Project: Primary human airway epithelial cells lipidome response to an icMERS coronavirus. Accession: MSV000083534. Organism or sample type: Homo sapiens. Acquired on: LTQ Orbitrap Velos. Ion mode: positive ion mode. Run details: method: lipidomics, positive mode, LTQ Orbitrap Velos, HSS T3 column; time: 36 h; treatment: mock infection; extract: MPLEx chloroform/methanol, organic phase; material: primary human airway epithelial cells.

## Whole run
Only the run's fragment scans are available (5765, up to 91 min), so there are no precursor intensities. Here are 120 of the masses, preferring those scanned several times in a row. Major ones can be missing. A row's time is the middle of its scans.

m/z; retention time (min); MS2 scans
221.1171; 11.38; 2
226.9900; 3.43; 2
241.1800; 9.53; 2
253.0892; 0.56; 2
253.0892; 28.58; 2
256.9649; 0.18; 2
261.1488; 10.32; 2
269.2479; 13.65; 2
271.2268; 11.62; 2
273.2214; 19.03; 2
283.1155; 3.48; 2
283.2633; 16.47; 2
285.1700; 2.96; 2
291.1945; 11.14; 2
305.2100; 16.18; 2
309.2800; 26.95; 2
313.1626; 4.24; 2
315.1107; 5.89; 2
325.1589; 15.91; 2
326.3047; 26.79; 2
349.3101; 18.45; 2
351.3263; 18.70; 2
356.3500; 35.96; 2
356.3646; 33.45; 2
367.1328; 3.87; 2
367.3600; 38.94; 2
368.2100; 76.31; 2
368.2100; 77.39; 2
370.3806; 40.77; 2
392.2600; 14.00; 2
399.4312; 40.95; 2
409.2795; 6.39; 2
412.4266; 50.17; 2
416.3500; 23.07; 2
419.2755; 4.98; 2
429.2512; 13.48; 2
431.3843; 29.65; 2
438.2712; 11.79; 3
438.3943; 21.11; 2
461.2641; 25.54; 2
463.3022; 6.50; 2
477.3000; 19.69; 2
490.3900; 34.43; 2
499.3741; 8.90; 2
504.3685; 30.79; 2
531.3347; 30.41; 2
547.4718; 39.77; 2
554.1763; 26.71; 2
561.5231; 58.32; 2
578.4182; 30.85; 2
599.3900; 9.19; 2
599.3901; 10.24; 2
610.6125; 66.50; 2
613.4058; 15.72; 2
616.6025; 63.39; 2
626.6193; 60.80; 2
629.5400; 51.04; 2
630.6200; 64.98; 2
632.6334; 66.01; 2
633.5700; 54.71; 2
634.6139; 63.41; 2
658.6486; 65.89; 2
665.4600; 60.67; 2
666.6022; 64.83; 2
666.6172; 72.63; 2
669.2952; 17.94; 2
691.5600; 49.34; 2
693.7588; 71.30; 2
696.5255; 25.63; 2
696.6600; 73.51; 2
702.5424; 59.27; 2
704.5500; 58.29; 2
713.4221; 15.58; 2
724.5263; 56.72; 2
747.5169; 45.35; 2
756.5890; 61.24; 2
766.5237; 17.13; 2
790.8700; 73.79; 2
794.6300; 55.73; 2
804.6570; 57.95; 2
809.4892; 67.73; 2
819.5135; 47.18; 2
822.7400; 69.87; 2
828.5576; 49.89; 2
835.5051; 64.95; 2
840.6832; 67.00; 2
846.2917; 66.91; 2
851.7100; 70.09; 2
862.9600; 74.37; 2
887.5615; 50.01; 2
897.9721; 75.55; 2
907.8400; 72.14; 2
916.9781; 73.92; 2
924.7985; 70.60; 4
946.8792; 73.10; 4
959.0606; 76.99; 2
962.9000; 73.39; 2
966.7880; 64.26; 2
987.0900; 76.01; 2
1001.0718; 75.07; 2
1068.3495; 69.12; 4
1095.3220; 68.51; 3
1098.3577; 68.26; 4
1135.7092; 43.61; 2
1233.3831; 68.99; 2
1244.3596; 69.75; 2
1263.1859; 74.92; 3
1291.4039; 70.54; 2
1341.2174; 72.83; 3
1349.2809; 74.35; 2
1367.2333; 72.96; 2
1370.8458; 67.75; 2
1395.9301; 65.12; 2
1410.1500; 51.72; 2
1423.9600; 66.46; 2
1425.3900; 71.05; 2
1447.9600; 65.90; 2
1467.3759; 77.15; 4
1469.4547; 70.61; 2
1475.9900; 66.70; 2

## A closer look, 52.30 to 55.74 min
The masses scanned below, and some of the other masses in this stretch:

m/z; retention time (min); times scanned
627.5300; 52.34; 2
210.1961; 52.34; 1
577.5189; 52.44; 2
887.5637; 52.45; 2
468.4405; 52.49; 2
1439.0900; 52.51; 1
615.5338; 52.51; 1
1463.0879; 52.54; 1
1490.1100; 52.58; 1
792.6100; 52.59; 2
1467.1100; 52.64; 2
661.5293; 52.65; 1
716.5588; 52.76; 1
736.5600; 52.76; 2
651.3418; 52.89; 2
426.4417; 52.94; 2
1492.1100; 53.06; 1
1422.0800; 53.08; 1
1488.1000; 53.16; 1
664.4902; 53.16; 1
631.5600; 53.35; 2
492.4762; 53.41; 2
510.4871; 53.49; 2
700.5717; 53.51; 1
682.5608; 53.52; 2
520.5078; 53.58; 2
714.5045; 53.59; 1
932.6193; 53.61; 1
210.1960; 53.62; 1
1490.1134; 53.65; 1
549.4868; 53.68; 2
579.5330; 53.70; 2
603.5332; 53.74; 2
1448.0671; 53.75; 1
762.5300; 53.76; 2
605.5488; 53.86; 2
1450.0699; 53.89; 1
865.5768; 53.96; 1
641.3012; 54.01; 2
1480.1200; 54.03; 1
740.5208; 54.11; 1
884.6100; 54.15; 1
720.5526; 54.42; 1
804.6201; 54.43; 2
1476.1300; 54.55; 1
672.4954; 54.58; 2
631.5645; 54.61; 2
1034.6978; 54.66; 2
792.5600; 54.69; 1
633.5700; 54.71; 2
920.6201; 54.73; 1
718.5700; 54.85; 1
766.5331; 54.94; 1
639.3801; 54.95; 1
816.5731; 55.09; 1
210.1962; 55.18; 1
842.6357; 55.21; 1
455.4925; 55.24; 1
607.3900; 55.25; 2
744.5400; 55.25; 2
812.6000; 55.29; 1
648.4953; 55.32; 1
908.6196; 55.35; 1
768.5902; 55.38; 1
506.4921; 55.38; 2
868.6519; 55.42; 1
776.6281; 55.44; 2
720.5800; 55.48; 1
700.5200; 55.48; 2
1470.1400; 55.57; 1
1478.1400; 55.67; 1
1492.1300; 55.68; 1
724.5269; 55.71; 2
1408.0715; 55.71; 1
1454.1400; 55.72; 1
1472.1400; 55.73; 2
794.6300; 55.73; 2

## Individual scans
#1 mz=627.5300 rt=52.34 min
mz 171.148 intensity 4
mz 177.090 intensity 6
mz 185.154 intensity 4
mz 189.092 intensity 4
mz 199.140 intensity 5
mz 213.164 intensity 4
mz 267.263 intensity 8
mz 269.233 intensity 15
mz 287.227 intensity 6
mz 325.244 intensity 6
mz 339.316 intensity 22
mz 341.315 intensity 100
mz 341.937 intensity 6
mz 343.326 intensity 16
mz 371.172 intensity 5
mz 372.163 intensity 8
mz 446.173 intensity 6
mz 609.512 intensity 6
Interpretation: Composition C41H71O4+; not identified further. This scan alone may not settle the call. Some main peaks are unassigned, so the spectrum may be mixed.

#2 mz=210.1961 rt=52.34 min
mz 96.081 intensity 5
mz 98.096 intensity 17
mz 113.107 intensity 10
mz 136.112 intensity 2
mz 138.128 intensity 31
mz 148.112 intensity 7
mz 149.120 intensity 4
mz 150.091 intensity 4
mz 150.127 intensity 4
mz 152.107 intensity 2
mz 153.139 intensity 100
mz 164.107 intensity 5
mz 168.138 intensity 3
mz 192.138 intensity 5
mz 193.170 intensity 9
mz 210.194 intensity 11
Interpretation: Assigned ions: 153.139 C9H17N2+, 138.128 C9H16N+, 98.096 C6H12N+. Likely formula C12H23N3 ([M+H]+, ion C12H24N3+).

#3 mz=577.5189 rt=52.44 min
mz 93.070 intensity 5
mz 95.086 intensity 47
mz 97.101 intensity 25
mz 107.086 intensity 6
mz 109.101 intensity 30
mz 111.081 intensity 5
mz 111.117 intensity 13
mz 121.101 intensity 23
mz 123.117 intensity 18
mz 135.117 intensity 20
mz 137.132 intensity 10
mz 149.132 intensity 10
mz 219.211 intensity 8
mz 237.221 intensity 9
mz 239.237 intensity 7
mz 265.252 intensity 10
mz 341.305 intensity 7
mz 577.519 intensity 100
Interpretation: Composition C37H69O4+; not identified further.

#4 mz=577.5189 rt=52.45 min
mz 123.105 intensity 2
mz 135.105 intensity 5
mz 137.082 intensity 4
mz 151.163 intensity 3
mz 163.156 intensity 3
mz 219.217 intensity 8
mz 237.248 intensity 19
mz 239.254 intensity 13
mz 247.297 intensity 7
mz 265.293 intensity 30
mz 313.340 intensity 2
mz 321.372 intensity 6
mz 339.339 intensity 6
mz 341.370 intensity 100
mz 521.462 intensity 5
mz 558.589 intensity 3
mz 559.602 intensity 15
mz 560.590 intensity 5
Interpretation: Composition C37H69O4+; not identified further. This scan alone may not settle the call.

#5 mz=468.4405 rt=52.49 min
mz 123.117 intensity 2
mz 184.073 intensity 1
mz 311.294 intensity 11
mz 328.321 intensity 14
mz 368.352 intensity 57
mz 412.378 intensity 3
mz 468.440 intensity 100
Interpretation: Likely CCCCCCCCCCCCCCCCCC(=O)OCCN1C(C)(C)CC(O)CC1(C)C or a close isomer (C29H57NO3, [M+H]+).

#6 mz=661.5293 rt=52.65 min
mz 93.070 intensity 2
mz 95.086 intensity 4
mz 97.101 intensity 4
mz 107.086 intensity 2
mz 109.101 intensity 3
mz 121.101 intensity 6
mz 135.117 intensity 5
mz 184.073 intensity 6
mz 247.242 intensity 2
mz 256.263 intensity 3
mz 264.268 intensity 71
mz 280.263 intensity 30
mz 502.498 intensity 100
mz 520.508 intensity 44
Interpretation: Composition C36H74N2O6P+; not identified further.

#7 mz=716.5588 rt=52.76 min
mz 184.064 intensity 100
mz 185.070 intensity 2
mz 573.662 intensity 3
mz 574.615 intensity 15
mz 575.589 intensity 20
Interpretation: A weak lead: PC O-32:2, C40H79NO7P, [M]+.

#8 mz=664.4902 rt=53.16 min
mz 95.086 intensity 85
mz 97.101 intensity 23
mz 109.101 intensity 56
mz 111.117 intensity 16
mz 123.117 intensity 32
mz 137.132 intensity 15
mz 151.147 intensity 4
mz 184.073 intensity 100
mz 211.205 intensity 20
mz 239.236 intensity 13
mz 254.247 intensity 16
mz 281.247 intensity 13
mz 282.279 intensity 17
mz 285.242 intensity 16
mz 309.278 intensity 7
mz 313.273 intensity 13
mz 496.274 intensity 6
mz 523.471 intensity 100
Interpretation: Composition C35H71NO8P+; not identified further.

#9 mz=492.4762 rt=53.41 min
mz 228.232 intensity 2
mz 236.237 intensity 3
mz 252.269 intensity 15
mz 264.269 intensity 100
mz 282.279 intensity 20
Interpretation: Assigned ions: 282.279 C18H36NO+, 264.269 C18H34N+, 252.269 C17H34N+. Lipid: Cer 18:1;O2/14:0 (C32H63NO3, [M+H-H2O]+).

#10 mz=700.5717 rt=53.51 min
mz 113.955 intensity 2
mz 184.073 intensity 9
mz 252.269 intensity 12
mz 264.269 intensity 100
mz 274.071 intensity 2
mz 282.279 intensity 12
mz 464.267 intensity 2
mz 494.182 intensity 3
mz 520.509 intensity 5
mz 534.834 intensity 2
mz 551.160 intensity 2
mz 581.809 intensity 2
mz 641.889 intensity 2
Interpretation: [M+H]+ of HexCer 18:1;O2/16:0, C40H77NO8 (rule-based lipid annotation).

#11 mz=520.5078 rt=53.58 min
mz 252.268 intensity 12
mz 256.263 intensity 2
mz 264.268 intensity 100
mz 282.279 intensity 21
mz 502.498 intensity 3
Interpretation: Level 3: Cer 18:1;O2/16:0 | C34H67NO3 | [M+H-H2O]+.

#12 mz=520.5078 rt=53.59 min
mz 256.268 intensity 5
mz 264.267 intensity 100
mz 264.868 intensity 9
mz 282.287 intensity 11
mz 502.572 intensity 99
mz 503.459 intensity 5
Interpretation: Fragments are those of a ceramide. Mass fits Cer 18:1;O2/16:0, C34H67NO3, as [M+H-H2O]+. Double-bond positions are not determined.

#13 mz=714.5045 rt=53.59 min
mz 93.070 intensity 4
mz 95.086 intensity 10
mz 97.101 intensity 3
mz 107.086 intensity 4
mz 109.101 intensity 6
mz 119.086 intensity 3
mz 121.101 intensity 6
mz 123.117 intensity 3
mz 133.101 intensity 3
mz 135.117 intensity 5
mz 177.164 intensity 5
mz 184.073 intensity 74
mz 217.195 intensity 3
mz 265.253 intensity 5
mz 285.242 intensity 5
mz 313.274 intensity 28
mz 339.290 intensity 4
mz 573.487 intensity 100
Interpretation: Composition C39H73NO8P+; not identified further.

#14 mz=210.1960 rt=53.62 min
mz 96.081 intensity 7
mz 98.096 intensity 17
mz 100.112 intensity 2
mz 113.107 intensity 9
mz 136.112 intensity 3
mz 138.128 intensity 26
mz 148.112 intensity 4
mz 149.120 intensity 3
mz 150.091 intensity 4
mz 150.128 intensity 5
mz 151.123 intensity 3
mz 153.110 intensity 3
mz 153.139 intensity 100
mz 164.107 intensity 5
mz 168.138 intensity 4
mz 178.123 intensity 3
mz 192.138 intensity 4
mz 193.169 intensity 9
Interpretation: Assigned product ions: 153.139 C9H17N2+, 138.128 C9H16N+, 98.096 C6H12N+. Likely formula C12H23N3 ([M+H]+, ion C12H24N3+).

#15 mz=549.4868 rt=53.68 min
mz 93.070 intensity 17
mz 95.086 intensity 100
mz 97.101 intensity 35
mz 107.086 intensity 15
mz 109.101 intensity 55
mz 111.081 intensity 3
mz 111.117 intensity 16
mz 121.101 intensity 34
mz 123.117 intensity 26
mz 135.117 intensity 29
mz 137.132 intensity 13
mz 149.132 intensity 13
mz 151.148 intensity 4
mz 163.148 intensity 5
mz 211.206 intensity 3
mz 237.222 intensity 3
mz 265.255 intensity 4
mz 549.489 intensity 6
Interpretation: Likely formula C35H66O5 ([M+H-H2O]+, ion C35H65O4+). Class: Glycerolipids.

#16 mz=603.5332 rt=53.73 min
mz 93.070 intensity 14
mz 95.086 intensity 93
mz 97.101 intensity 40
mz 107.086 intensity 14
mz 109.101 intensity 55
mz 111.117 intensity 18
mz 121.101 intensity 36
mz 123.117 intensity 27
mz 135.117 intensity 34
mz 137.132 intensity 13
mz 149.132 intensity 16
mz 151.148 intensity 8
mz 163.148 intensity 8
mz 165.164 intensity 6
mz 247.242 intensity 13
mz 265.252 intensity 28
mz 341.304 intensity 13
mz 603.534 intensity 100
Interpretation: Fragment formulas: 265.252 C18H33O+, 135.117 C10H15+, 121.101 C9H13+, 109.101 C8H13+, 97.101 C7H13+, 95.086 C7H11+. Likely formula C39H72O5 ([M+H-H2O]+, ion C39H71O4+). Class: Glycerolipids.

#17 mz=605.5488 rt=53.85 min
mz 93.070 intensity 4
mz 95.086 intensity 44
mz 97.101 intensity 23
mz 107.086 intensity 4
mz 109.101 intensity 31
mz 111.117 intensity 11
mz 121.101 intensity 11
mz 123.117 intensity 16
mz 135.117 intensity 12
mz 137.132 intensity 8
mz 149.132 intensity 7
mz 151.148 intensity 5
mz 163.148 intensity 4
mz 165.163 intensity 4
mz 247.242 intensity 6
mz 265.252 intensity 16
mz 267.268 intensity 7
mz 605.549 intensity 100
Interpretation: Assigned product ions: 109.101 C8H13+, 97.101 C7H13+, 95.086 C7H11+. Likely formula C39H74O5 ([M+H-H2O]+, ion C39H73O4+).

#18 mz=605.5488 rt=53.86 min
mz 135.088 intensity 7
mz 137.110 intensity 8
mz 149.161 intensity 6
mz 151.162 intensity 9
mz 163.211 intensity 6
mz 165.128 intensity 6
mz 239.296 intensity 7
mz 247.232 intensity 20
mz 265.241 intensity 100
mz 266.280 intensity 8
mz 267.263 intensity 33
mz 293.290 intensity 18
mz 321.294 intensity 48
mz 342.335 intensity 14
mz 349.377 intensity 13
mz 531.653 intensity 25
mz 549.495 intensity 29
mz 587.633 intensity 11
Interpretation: Composition C39H73O4+; not identified further. This scan alone may not settle the call.

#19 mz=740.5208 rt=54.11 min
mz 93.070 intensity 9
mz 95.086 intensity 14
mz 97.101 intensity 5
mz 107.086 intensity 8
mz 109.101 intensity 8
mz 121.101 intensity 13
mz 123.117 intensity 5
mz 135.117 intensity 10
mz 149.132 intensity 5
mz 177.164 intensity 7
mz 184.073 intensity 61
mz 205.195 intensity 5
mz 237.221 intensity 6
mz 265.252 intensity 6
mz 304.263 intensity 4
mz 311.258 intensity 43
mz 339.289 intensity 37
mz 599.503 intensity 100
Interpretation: Composition C41H75NO8P+; not identified further.

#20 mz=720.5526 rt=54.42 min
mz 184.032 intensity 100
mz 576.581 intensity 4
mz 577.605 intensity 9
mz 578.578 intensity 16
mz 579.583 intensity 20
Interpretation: Best ion formula, uncertain: C39H79NO8P+.

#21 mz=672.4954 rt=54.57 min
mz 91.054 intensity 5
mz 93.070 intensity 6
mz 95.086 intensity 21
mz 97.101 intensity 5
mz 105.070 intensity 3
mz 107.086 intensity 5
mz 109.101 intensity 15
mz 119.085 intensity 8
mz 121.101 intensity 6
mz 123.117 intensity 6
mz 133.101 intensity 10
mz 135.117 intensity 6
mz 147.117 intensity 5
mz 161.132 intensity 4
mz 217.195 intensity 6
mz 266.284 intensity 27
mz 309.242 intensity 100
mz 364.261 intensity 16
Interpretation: Peaks explained: 309.242 C19H33O3+, 266.284 C18H36N+, 109.101 C8H13+, 95.086 C7H11+. Likely formula C37H70NO7P ([M+H]+, ion C37H71NO7P+). Class: Glycerophospholipids.

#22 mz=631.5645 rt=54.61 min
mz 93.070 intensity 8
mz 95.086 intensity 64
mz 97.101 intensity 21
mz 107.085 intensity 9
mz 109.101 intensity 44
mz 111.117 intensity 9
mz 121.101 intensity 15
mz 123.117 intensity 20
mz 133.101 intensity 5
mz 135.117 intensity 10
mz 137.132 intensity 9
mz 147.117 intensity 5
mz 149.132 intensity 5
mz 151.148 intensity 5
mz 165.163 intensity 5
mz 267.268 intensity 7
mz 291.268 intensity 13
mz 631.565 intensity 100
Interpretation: Best ion formula, uncertain: C41H75O4+.

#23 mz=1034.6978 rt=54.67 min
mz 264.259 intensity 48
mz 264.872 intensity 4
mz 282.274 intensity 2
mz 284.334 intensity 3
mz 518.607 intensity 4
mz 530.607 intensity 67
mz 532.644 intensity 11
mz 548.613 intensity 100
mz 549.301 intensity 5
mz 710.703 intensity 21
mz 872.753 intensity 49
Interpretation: Best ion formula, uncertain: C54H100NO17+. Some main peaks are unassigned, so the spectrum may be mixed.

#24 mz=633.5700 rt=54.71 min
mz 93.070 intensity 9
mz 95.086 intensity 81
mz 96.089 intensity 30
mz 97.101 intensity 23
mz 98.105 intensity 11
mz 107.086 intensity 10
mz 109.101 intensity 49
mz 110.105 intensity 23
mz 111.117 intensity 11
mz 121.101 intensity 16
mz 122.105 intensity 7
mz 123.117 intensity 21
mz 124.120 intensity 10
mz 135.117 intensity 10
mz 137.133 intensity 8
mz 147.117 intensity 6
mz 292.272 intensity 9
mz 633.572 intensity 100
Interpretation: Small ions: 123.117 C9H15+, 121.101 C9H13+, 109.101 C8H13+, 97.101 C7H13+, 95.086 C7H11+. No confident formula. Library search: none.

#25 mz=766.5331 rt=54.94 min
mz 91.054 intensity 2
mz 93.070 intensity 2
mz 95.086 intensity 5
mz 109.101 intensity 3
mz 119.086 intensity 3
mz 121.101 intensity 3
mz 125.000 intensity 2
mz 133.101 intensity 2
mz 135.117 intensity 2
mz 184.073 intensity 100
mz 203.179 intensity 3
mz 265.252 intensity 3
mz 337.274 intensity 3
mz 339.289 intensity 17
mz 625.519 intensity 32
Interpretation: Composition C43H77NO8P+; not identified further.

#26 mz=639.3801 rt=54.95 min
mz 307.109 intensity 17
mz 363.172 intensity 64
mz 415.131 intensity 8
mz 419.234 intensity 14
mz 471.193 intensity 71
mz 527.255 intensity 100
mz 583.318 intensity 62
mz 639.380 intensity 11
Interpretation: Mass differences fit C4H8 to 583.318. Candidate ion formulas, none certain: C38H56O6P+ 0.22. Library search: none.

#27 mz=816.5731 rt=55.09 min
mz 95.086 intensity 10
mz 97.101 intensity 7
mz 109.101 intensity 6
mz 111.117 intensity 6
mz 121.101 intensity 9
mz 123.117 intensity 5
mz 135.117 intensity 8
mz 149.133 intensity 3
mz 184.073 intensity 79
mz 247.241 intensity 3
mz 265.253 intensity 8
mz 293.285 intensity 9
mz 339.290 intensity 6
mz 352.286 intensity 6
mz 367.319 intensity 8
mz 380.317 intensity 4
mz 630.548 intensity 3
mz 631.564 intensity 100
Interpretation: Level 3: PS 38:2 | C44H82NO10P | [M+H]+.

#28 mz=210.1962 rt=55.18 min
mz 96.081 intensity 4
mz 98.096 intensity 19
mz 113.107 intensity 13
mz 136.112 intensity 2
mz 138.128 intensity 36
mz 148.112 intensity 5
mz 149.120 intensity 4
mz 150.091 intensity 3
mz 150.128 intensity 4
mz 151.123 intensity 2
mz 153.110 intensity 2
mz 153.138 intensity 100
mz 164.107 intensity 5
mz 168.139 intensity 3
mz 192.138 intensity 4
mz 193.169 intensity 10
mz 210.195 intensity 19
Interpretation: Assigned ions: 153.138 C9H17N2+, 138.128 C9H16N+. Likely formula C12H23N3 ([M+H]+, ion C12H24N3+).

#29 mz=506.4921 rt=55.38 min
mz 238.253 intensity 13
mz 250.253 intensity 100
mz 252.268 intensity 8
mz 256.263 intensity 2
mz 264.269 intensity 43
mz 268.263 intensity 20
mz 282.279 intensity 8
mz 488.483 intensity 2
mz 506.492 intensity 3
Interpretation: Fragments: 268.263 C17H34NO+, 264.269 C18H34N+, 250.253 C17H32N+, 238.253 C16H32N+. Lipid: Cer 33:1;O2 (C33H65NO3, [M+H-H2O]+).

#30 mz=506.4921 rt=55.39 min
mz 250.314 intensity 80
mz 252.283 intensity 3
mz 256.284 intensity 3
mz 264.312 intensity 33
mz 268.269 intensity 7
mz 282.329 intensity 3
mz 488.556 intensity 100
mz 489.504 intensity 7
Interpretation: Composition C33H64NO2+; not identified further. This scan alone may not settle the call. Some main peaks are unassigned, so the spectrum may be mixed.

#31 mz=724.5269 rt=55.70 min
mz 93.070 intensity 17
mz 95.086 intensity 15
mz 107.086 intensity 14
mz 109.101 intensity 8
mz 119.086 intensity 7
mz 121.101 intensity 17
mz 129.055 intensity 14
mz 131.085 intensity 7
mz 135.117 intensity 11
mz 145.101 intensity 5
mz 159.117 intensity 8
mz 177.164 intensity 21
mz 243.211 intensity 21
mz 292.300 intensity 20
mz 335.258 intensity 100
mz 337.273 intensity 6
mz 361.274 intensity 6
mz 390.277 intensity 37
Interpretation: Peaks explained: 335.258 C21H35O3+, 292.300 C20H38N+, 243.211 C18H27+, 177.164 C13H21+, 121.101 C9H13+, 93.070 C7H9+. Composition C41H75NO7P+; not identified further.

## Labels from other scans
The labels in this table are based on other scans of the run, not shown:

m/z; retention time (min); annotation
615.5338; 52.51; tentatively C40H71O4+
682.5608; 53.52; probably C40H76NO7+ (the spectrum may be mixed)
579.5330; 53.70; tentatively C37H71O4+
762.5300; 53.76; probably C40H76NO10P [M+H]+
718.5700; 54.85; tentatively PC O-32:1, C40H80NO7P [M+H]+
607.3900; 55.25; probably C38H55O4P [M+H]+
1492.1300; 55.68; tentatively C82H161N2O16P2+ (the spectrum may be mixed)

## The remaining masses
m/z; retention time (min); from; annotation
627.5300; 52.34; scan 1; probably C41H71O4+ (the spectrum may be mixed)
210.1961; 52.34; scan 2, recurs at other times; probably C12H23N3 [M+H]+ (perhaps background, or a peak's tail)
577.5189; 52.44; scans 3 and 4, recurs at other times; C37H69O4+ (perhaps background, or a peak's tail)
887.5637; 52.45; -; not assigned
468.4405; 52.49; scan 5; likely CCCCCCCCCCCCCCCCCC(=O)OCCN1C(C)(C)CC(O)CC1(C)C or an isomer, C29H57NO3 [M+H]+, usually a lab contaminant
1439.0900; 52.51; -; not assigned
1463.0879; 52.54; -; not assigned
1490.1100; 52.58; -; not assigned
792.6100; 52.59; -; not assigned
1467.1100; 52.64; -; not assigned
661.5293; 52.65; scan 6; C36H74N2O6P+
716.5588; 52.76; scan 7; tentatively PC O-32:2, C40H79NO7P [M]+
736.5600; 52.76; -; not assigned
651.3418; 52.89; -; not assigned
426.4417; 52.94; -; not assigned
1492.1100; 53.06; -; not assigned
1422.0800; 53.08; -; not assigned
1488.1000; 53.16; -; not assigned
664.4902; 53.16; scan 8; C35H71NO8P+
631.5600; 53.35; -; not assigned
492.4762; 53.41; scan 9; Cer 18:1;O2/14:0, C32H63NO3 [M+H-H2O]+
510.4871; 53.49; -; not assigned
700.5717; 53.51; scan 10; HexCer 18:1;O2/16:0, C40H77NO8 [M+H]+
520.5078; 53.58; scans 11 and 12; Cer 18:1;O2/16:0, C34H67NO3 [M+H-H2O]+
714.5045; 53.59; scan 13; C39H73NO8P+
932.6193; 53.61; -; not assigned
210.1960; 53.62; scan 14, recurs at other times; probably C12H23N3 [M+H]+ (perhaps background, or a peak's tail)
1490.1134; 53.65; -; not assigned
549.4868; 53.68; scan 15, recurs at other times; probably C35H66O5 [M+H-H2O]+ (perhaps background, or a peak's tail)
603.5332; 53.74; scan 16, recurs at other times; probably C39H72O5 [M+H-H2O]+ (perhaps background, or a peak's tail)
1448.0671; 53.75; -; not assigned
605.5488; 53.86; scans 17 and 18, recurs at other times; probably C39H74O5 [M+H-H2O]+ (perhaps background, or a peak's tail)
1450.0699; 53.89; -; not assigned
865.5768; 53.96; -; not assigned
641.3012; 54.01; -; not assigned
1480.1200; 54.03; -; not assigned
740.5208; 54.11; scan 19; C41H75NO8P+
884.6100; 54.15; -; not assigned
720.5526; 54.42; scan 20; tentatively C39H79NO8P+
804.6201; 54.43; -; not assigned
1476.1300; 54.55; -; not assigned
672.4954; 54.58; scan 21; probably C37H70NO7P [M+H]+
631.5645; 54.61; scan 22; tentatively C41H75O4+
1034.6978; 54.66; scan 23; tentatively C54H100NO17+ (the spectrum may be mixed)
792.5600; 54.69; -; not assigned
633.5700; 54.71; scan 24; not assigned
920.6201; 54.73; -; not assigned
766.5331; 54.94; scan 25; C43H77NO8P+
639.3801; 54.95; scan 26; not assigned
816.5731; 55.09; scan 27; PS 38:2, C44H82NO10P [M+H]+
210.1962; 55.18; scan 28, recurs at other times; probably C12H23N3 [M+H]+ (perhaps background, or a peak's tail)
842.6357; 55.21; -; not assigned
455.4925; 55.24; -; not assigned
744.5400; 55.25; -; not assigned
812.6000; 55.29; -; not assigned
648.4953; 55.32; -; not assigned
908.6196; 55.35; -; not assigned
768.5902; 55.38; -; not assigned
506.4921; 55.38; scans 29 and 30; Cer 33:1;O2, C33H65NO3 [M+H-H2O]+
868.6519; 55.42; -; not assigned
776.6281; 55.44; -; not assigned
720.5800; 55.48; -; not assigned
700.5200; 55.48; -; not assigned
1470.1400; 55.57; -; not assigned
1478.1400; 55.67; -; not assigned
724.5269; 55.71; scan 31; C41H75NO7P+
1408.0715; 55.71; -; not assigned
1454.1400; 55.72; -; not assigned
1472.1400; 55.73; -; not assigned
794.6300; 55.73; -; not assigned